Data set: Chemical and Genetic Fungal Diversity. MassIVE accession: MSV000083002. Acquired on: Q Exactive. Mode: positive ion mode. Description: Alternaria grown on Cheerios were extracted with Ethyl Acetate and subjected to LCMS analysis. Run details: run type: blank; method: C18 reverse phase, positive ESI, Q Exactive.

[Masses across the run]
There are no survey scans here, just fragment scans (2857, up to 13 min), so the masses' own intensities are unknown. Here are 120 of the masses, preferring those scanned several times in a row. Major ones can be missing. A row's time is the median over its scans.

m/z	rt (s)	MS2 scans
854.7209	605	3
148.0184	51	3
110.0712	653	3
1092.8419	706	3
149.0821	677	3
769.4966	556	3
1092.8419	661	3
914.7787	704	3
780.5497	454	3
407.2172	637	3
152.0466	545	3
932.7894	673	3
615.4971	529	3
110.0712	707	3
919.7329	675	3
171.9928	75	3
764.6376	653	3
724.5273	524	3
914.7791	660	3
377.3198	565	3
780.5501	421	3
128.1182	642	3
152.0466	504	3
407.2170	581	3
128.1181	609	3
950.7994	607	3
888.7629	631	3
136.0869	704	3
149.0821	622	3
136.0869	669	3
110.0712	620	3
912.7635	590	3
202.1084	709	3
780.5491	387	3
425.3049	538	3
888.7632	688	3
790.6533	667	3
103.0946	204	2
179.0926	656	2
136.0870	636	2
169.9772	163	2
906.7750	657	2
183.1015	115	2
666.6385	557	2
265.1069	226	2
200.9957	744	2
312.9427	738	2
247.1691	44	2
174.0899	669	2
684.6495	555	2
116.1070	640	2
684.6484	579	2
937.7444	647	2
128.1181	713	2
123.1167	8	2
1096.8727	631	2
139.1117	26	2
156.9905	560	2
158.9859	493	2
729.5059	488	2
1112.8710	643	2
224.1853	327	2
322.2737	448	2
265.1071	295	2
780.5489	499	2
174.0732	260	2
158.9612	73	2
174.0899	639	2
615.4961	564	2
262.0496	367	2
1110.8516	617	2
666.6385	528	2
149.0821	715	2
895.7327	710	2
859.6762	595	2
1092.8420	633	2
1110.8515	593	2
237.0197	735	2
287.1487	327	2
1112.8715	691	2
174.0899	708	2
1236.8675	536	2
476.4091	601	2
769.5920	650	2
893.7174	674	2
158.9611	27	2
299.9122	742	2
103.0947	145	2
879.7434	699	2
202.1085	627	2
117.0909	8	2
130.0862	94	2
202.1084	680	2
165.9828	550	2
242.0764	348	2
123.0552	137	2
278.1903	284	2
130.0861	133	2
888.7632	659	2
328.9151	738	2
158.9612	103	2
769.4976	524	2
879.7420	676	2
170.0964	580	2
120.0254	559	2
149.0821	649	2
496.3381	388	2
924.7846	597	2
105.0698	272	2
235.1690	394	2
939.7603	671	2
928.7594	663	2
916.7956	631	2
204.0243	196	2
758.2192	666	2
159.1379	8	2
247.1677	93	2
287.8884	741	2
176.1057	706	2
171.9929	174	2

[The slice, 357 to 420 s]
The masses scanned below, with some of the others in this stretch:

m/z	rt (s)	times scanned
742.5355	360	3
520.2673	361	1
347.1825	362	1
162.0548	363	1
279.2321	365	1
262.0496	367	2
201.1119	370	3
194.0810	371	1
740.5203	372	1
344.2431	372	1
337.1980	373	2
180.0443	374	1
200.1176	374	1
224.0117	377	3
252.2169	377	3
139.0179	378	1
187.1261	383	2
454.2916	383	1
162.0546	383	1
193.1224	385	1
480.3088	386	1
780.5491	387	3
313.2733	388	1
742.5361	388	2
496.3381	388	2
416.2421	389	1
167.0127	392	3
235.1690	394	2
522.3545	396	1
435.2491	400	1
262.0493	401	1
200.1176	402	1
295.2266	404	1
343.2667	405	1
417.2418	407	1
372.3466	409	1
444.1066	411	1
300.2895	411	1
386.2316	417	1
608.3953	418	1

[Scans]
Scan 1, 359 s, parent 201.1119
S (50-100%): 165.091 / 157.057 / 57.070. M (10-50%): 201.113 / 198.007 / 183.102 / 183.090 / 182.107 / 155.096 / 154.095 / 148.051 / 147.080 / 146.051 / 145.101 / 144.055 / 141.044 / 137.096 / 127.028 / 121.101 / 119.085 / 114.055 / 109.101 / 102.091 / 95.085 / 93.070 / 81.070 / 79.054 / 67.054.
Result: Likely formula C10H16O4 ([M+H]+, ion C10H17O4+).

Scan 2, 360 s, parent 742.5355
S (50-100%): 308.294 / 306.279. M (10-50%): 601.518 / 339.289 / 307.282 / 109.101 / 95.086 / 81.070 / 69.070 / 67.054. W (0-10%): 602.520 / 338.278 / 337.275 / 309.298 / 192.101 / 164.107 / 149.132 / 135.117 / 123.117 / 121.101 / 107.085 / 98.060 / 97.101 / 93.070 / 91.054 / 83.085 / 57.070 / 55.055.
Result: [M+H]+ of C41H76NO8P; a weak lead is LNAPE 18:1/N-18:2, CCCCCC=CCC=CCCCCCCCC(=O)NCCOP(=O)(O)OCC(O)COC(=O)CCCCCCCC=CCCCCCCCC or something close to it. (p = 0.55). Likely class: Glycerophospholipids.
Assigned peaks:
  m/z 601.518 C39H69O4+
  m/z 339.289 C21H39O3+
  m/z 308.294 C20H38NO+
  m/z 306.279 C20H36NO+
  m/z 192.101 C11H14NO2+
  m/z 164.107 C10H14NO+
  m/z 135.117 C10H15+
  m/z 123.117 C9H15+
  m/z 121.101 C9H13+
  m/z 109.101 C8H13+
  m/z 107.085 C8H11+
  m/z 97.101 C7H13+
  m/z 95.086 C7H11+
  m/z 93.070 C7H9+
  m/z 83.085 C6H11+
  m/z 81.070 C6H9+
  m/z 69.070 C5H9+
  m/z 67.054 C5H7+
  m/z 57.070 C4H9+

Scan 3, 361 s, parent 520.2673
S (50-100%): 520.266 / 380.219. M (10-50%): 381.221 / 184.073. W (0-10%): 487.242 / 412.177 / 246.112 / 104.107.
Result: Likely formula C29H39NO6 ([M+Na]+, ion C29H39NNaO6+). (p = 0.82).
Assigned peaks:
  m/z 520.266 C29H39NNaO6+ (precursor)
  m/z 380.219 C22H31NNaO3+

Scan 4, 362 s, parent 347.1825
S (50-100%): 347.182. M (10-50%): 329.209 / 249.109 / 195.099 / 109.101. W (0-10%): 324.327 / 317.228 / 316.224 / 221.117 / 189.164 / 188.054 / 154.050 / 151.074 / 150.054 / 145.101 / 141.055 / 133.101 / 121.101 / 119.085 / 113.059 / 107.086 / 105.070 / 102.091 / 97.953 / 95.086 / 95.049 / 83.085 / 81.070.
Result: Tentative composition C18H28NaO5+. (p = 0.80).
Assigned peaks:
  m/z 347.182 C18H28NaO5+ (precursor)
  m/z 249.109 C12H18NaO4+ loss of C6H10O
  m/z 221.117 C13H17O3+
  m/z 195.099 C9H16NaO3+
  m/z 189.164 C14H21+
  m/z 145.101 C11H13+
  m/z 141.055 C7H9O3+
  m/z 133.101 C10H13+
  m/z 121.101 C9H13+
  m/z 119.085 C9H11+
  m/z 113.059 C6H9O2+
  m/z 109.101 C8H13+
  m/z 107.086 C8H11+
  m/z 105.070 C8H9+
  m/z 95.086 C7H11+
  m/z 95.049 C6H7O+
  m/z 83.085 C6H11+
  m/z 81.070 C6H9+

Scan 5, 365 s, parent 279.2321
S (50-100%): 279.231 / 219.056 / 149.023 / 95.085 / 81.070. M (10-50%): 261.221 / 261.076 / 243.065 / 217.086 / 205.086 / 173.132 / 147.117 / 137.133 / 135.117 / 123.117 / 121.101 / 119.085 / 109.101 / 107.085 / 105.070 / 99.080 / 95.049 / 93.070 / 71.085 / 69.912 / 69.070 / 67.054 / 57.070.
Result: Ion formula C18H31O2+; adduct and structure open. (p = 1.00).
Assigned peaks:
  m/z 279.231 C18H31O2+ (precursor)
  m/z 261.221 C18H29O+ loss of H2O
  m/z 147.117 C11H15+
  m/z 137.133 C10H17+
  m/z 135.117 C10H15+
  m/z 123.117 C9H15+
  m/z 121.101 C9H13+
  m/z 119.085 C9H11+
  m/z 109.101 C8H13+
  m/z 107.085 C8H11+
  m/z 105.070 C8H9+
  m/z 99.080 C6H11O+
  m/z 95.085 C7H11+
  m/z 95.049 C6H7O+
  m/z 93.070 C7H9+
  m/z 81.070 C6H9+
  m/z 71.085 C5H11+
  m/z 69.070 C5H9+
  m/z 67.054 C5H7+
  m/z 57.070 C4H9+

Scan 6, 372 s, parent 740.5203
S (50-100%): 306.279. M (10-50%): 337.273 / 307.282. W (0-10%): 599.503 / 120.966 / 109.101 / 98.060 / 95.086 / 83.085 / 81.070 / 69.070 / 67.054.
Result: Likely formula C41H74NO8P ([M+H]+, ion C41H75NO8P+). (p = 0.96). Likely class: Glycerophospholipids.
Assigned peaks:
  m/z 599.503 C39H67O4+
  m/z 337.273 C21H37O3+
  m/z 306.279 C20H36NO+
  m/z 109.101 C8H13+
  m/z 95.086 C7H11+
  m/z 81.070 C6H9+
  m/z 67.054 C5H7+

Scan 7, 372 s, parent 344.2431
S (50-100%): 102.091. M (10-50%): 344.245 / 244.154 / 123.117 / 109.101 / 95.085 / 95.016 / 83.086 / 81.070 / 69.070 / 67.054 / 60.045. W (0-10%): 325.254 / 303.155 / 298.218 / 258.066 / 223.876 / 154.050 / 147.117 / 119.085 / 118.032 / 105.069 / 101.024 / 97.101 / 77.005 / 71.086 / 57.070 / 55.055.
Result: Likely formula C18H33NO5 ([M+H]+, ion C18H34NO5+). (p = 0.91). Likely class: Fatty Acyls. This scan alone may not settle the call.
Candidates for C18H33NO5 [M+H]+, with the chance of each:
  CCCOC(=O)CCC(=O)OC1CC(C)(C)N(CCO)C(C)(C)C1 (in silico) 0.06
  CC(C)OC(=O)CCC(=O)OC1CC(C)(C)N(CCO)C(C)(C)C1 (in silico) 0.04
  other 0.90
Assigned peaks:
  m/z 344.245 C18H34NO5+ (precursor)
  m/z 244.154 C12H22NO4+
  m/z 154.050 C7H8NO3+
  m/z 147.117 C11H15+
  m/z 123.117 C9H15+
  m/z 119.085 C9H11+
  m/z 109.101 C8H13+
  m/z 105.069 C8H9+
  m/z 102.091 C5H12NO+
  m/z 101.024 C4H5O3+
  m/z 97.101 C7H13+
  m/z 95.085 C7H11+
  m/z 83.086 C6H11+
  m/z 81.070 C6H9+
  m/z 71.086 C5H11+
  m/z 69.070 C5H9+
  m/z 67.054 C5H7+
  m/z 60.045 C2H6NO+
  m/z 57.070 C4H9+
  m/z 55.055 C4H7+

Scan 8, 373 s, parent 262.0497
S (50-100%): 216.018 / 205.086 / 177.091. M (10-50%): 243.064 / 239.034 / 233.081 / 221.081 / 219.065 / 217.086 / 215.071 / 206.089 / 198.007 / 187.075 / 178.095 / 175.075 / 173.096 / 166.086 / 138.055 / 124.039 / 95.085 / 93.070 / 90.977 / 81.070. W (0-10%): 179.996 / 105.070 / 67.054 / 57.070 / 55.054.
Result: Probably not a sample metabolite as such: calcium adduct ion, CaC7H15N4O2Cl+. (p = 0.64)

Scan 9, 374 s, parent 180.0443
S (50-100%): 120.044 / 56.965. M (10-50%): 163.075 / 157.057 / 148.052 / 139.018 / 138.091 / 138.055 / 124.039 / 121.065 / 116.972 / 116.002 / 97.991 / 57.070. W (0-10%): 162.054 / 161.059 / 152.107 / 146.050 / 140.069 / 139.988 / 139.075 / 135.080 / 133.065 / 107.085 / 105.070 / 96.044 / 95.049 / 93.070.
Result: Probably not a sample metabolite as such: calcium adduct ion, CaC6H10N3O+. This scan alone may not settle the call. (p = 0.92)

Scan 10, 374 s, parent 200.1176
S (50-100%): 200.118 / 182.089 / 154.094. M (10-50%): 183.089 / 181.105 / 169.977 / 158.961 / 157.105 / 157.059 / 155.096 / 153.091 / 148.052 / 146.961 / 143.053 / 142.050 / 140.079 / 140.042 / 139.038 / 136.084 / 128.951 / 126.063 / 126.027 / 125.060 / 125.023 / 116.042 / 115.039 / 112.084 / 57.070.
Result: Small ions: 57.070 C4H9+.

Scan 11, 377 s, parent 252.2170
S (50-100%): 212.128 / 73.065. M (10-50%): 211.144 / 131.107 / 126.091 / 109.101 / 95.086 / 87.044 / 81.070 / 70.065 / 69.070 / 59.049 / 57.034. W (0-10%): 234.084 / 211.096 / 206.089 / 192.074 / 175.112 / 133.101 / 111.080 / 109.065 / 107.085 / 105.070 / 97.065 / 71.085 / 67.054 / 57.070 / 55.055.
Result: Likely formula C12H26O4 ([M+NH4]+, ion C12H30NO4+). (p = 0.76).
Assigned peaks:
  m/z 133.101 C10H13+
  m/z 131.107 C7H15O2+
  m/z 111.080 C7H11O+
  m/z 109.101 C8H13+
  m/z 109.065 C7H9O+
  m/z 107.085 C8H11+
  m/z 105.070 C8H9+
  m/z 97.065 C6H9O+
  m/z 95.086 C7H11+
  m/z 87.044 C4H7O2+
  m/z 81.070 C6H9+
  m/z 73.065 C4H9O+
  m/z 71.085 C5H11+
  m/z 69.070 C5H9+
  m/z 67.054 C5H7+
  m/z 59.049 C3H7O+
  m/z 57.070 C4H9+
  m/z 57.034 C3H5O+
  m/z 55.055 C4H7+

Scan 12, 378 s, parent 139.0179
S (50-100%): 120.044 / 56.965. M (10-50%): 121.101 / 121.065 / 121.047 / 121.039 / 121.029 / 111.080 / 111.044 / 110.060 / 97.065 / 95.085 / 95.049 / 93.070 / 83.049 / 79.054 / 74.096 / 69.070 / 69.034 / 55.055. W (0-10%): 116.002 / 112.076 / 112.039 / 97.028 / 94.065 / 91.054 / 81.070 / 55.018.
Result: Probably not a sample metabolite as such: calcium adduct ion, CaC4H7N2O+. This scan alone may not settle the call. (p = 0.77)

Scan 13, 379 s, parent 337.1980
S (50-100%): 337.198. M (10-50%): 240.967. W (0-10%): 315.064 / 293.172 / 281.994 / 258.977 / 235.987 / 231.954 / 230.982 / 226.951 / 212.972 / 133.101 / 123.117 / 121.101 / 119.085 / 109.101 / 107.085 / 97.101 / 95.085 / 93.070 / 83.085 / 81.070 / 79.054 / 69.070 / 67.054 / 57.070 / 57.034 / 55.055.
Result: Tentative composition C15H25N6O3+. This scan alone may not settle the call. (p = 0.78).
Assigned peaks:
  m/z 337.198 C15H25N6O3+ (precursor)
  m/z 293.172 C13H21N6O2+ loss of C2H4O
  m/z 133.101 C10H13+
  m/z 123.117 C9H15+
  m/z 121.101 C9H13+
  m/z 119.085 C9H11+
  m/z 109.101 C8H13+
  m/z 107.085 C8H11+
  m/z 97.101 C7H13+
  m/z 95.085 C7H11+
  m/z 93.070 C7H9+
  m/z 83.085 C6H11+
  m/z 81.070 C6H9+
  m/z 79.054 C6H7+
  m/z 69.070 C5H9+
  m/z 67.054 C5H7+
  m/z 57.070 C4H9+
  m/z 57.034 C3H5O+
  m/z 55.055 C4H7+

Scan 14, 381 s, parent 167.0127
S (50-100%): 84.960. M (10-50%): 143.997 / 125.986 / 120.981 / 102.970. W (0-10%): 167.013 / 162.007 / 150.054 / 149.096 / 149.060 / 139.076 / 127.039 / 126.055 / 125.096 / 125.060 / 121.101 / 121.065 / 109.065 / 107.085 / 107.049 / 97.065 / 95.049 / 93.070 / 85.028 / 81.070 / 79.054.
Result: Reads as inorganic or metal-containing ion. (p = 0.80)

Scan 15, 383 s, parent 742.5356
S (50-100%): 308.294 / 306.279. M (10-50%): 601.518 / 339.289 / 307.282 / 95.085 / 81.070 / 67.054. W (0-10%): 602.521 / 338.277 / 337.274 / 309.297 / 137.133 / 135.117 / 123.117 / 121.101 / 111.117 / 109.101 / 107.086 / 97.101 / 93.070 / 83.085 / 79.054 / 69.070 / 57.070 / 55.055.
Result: [M+H]+ of C41H76NO8P; a weak lead is LNAPE 18:1/N-18:2, CCCCCC=CCC=CCCCCCCCC(=O)NCCOP(=O)(O)OCC(O)COC(=O)CCCCCCCC=CCCCCCCCC or something close to it. (p = 0.56). Likely class: Glycerophospholipids.
Assigned peaks:
  m/z 601.518 C39H69O4+
  m/z 339.289 C21H39O3+
  m/z 337.274 C21H37O3+
  m/z 308.294 C20H38NO+
  m/z 306.279 C20H36NO+
  m/z 135.117 C10H15+
  m/z 121.101 C9H13+
  m/z 109.101 C8H13+
  m/z 97.101 C7H13+
  m/z 95.085 C7H11+
  m/z 93.070 C7H9+
  m/z 83.085 C6H11+
  m/z 81.070 C6H9+
  m/z 69.070 C5H9+
  m/z 67.054 C5H7+
  m/z 55.055 C4H7+

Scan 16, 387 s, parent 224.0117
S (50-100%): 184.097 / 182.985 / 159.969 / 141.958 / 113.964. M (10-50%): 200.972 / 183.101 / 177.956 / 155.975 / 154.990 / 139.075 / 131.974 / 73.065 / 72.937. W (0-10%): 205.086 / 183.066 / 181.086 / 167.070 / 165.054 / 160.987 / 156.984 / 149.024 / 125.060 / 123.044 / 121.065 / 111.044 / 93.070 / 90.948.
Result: Probably not a sample metabolite as such: iron adduct ion, FeC7H10N3O2+. (p = 0.90)

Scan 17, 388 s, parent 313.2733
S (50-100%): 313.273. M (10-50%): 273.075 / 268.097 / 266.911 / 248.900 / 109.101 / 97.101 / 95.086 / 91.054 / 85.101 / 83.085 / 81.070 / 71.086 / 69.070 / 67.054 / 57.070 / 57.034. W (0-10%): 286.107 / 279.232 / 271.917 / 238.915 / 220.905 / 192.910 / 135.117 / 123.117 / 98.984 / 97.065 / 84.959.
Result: A weak lead: MG 16:0, C19H38O4, [M+H-H2O]+. (p = 0.66).
Assigned peaks:
  m/z 313.273 C19H37O3+ (precursor)
  m/z 279.232 C18H31O2+
  m/z 135.117 C10H15+
  m/z 123.117 C9H15+
  m/z 109.101 C8H13+
  m/z 97.101 C7H13+
  m/z 97.065 C6H9O+
  m/z 95.086 C7H11+
  m/z 91.054 C7H7+
  m/z 85.101 C6H13+
  m/z 83.085 C6H11+
  m/z 81.070 C6H9+
  m/z 71.086 C5H11+
  m/z 69.070 C5H9+
  m/z 67.054 C5H7+
  m/z 57.070 C4H9+
  m/z 57.034 C3H5O+

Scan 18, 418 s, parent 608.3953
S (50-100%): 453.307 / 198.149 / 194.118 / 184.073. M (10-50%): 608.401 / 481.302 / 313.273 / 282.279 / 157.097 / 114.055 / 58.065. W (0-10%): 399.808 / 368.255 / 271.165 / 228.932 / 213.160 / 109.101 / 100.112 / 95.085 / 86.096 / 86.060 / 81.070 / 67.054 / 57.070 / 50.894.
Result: Small ions: 157.097 C7H13N2O2+, 114.055 C5H8NO2+, 109.101 C8H13+, 100.112 C6H14N+, 95.085 C7H11+, 86.096 C5H12N+, 86.060 C4H8NO+, 81.070 C6H9+, 67.054 C5H7+, 58.065 C3H8N+.

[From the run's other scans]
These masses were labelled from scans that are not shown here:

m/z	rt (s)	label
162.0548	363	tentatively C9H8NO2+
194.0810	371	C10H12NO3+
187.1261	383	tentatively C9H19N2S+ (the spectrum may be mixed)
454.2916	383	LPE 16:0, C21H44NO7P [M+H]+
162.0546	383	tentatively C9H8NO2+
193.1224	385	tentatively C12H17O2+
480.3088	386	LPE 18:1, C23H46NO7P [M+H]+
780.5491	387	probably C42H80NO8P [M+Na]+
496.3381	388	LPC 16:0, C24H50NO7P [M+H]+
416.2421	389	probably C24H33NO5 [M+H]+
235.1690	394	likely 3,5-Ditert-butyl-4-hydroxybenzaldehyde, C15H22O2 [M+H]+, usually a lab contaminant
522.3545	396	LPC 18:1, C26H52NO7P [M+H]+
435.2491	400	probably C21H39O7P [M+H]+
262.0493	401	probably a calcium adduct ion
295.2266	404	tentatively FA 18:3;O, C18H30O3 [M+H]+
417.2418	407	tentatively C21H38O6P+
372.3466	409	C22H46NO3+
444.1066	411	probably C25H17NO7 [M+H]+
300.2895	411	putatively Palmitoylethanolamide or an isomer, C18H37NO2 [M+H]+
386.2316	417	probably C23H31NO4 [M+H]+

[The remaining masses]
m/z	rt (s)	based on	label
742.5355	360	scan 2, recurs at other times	tentatively LNAPE 18:1/N-18:2 or an isomer, C41H76NO8P [M+H]+ (perhaps background, or a peak's tail)
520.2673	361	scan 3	probably C29H39NO6 [M+Na]+
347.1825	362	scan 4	tentatively C18H28NaO5+
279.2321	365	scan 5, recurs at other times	C18H31O2+ (perhaps background, or a peak's tail)
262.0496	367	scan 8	probably a calcium adduct ion
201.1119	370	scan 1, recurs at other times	probably C10H16O4 [M+H]+ (perhaps background, or a peak's tail)
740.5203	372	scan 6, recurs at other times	probably C41H74NO8P [M+H]+ (perhaps background, or a peak's tail)
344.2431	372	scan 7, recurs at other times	probably C18H33NO5 [M+H]+ (perhaps background, or a peak's tail)
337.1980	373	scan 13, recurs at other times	tentatively C15H25N6O3+ (perhaps background, or a peak's tail)
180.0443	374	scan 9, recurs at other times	probably a calcium adduct ion (perhaps background, or a peak's tail)
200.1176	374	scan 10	unlabelled
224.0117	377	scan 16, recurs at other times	probably an iron adduct ion (perhaps background, or a peak's tail)
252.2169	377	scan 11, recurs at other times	probably C12H26O4 [M+NH4]+ (perhaps background, or a peak's tail)
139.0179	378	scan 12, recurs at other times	probably a calcium adduct ion (perhaps background, or a peak's tail)
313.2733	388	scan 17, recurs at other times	tentatively MG 16:0, C19H38O4 [M+H-H2O]+ (perhaps background, or a peak's tail)
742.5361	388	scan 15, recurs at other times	tentatively LNAPE 18:1/N-18:2 or an isomer, C41H76NO8P [M+H]+ (perhaps background, or a peak's tail)
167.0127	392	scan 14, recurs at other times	probably an inorganic or metal-containing ion (perhaps background, or a peak's tail)
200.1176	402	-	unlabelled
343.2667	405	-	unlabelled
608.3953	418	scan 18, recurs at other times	unlabelled (perhaps background, or a peak's tail)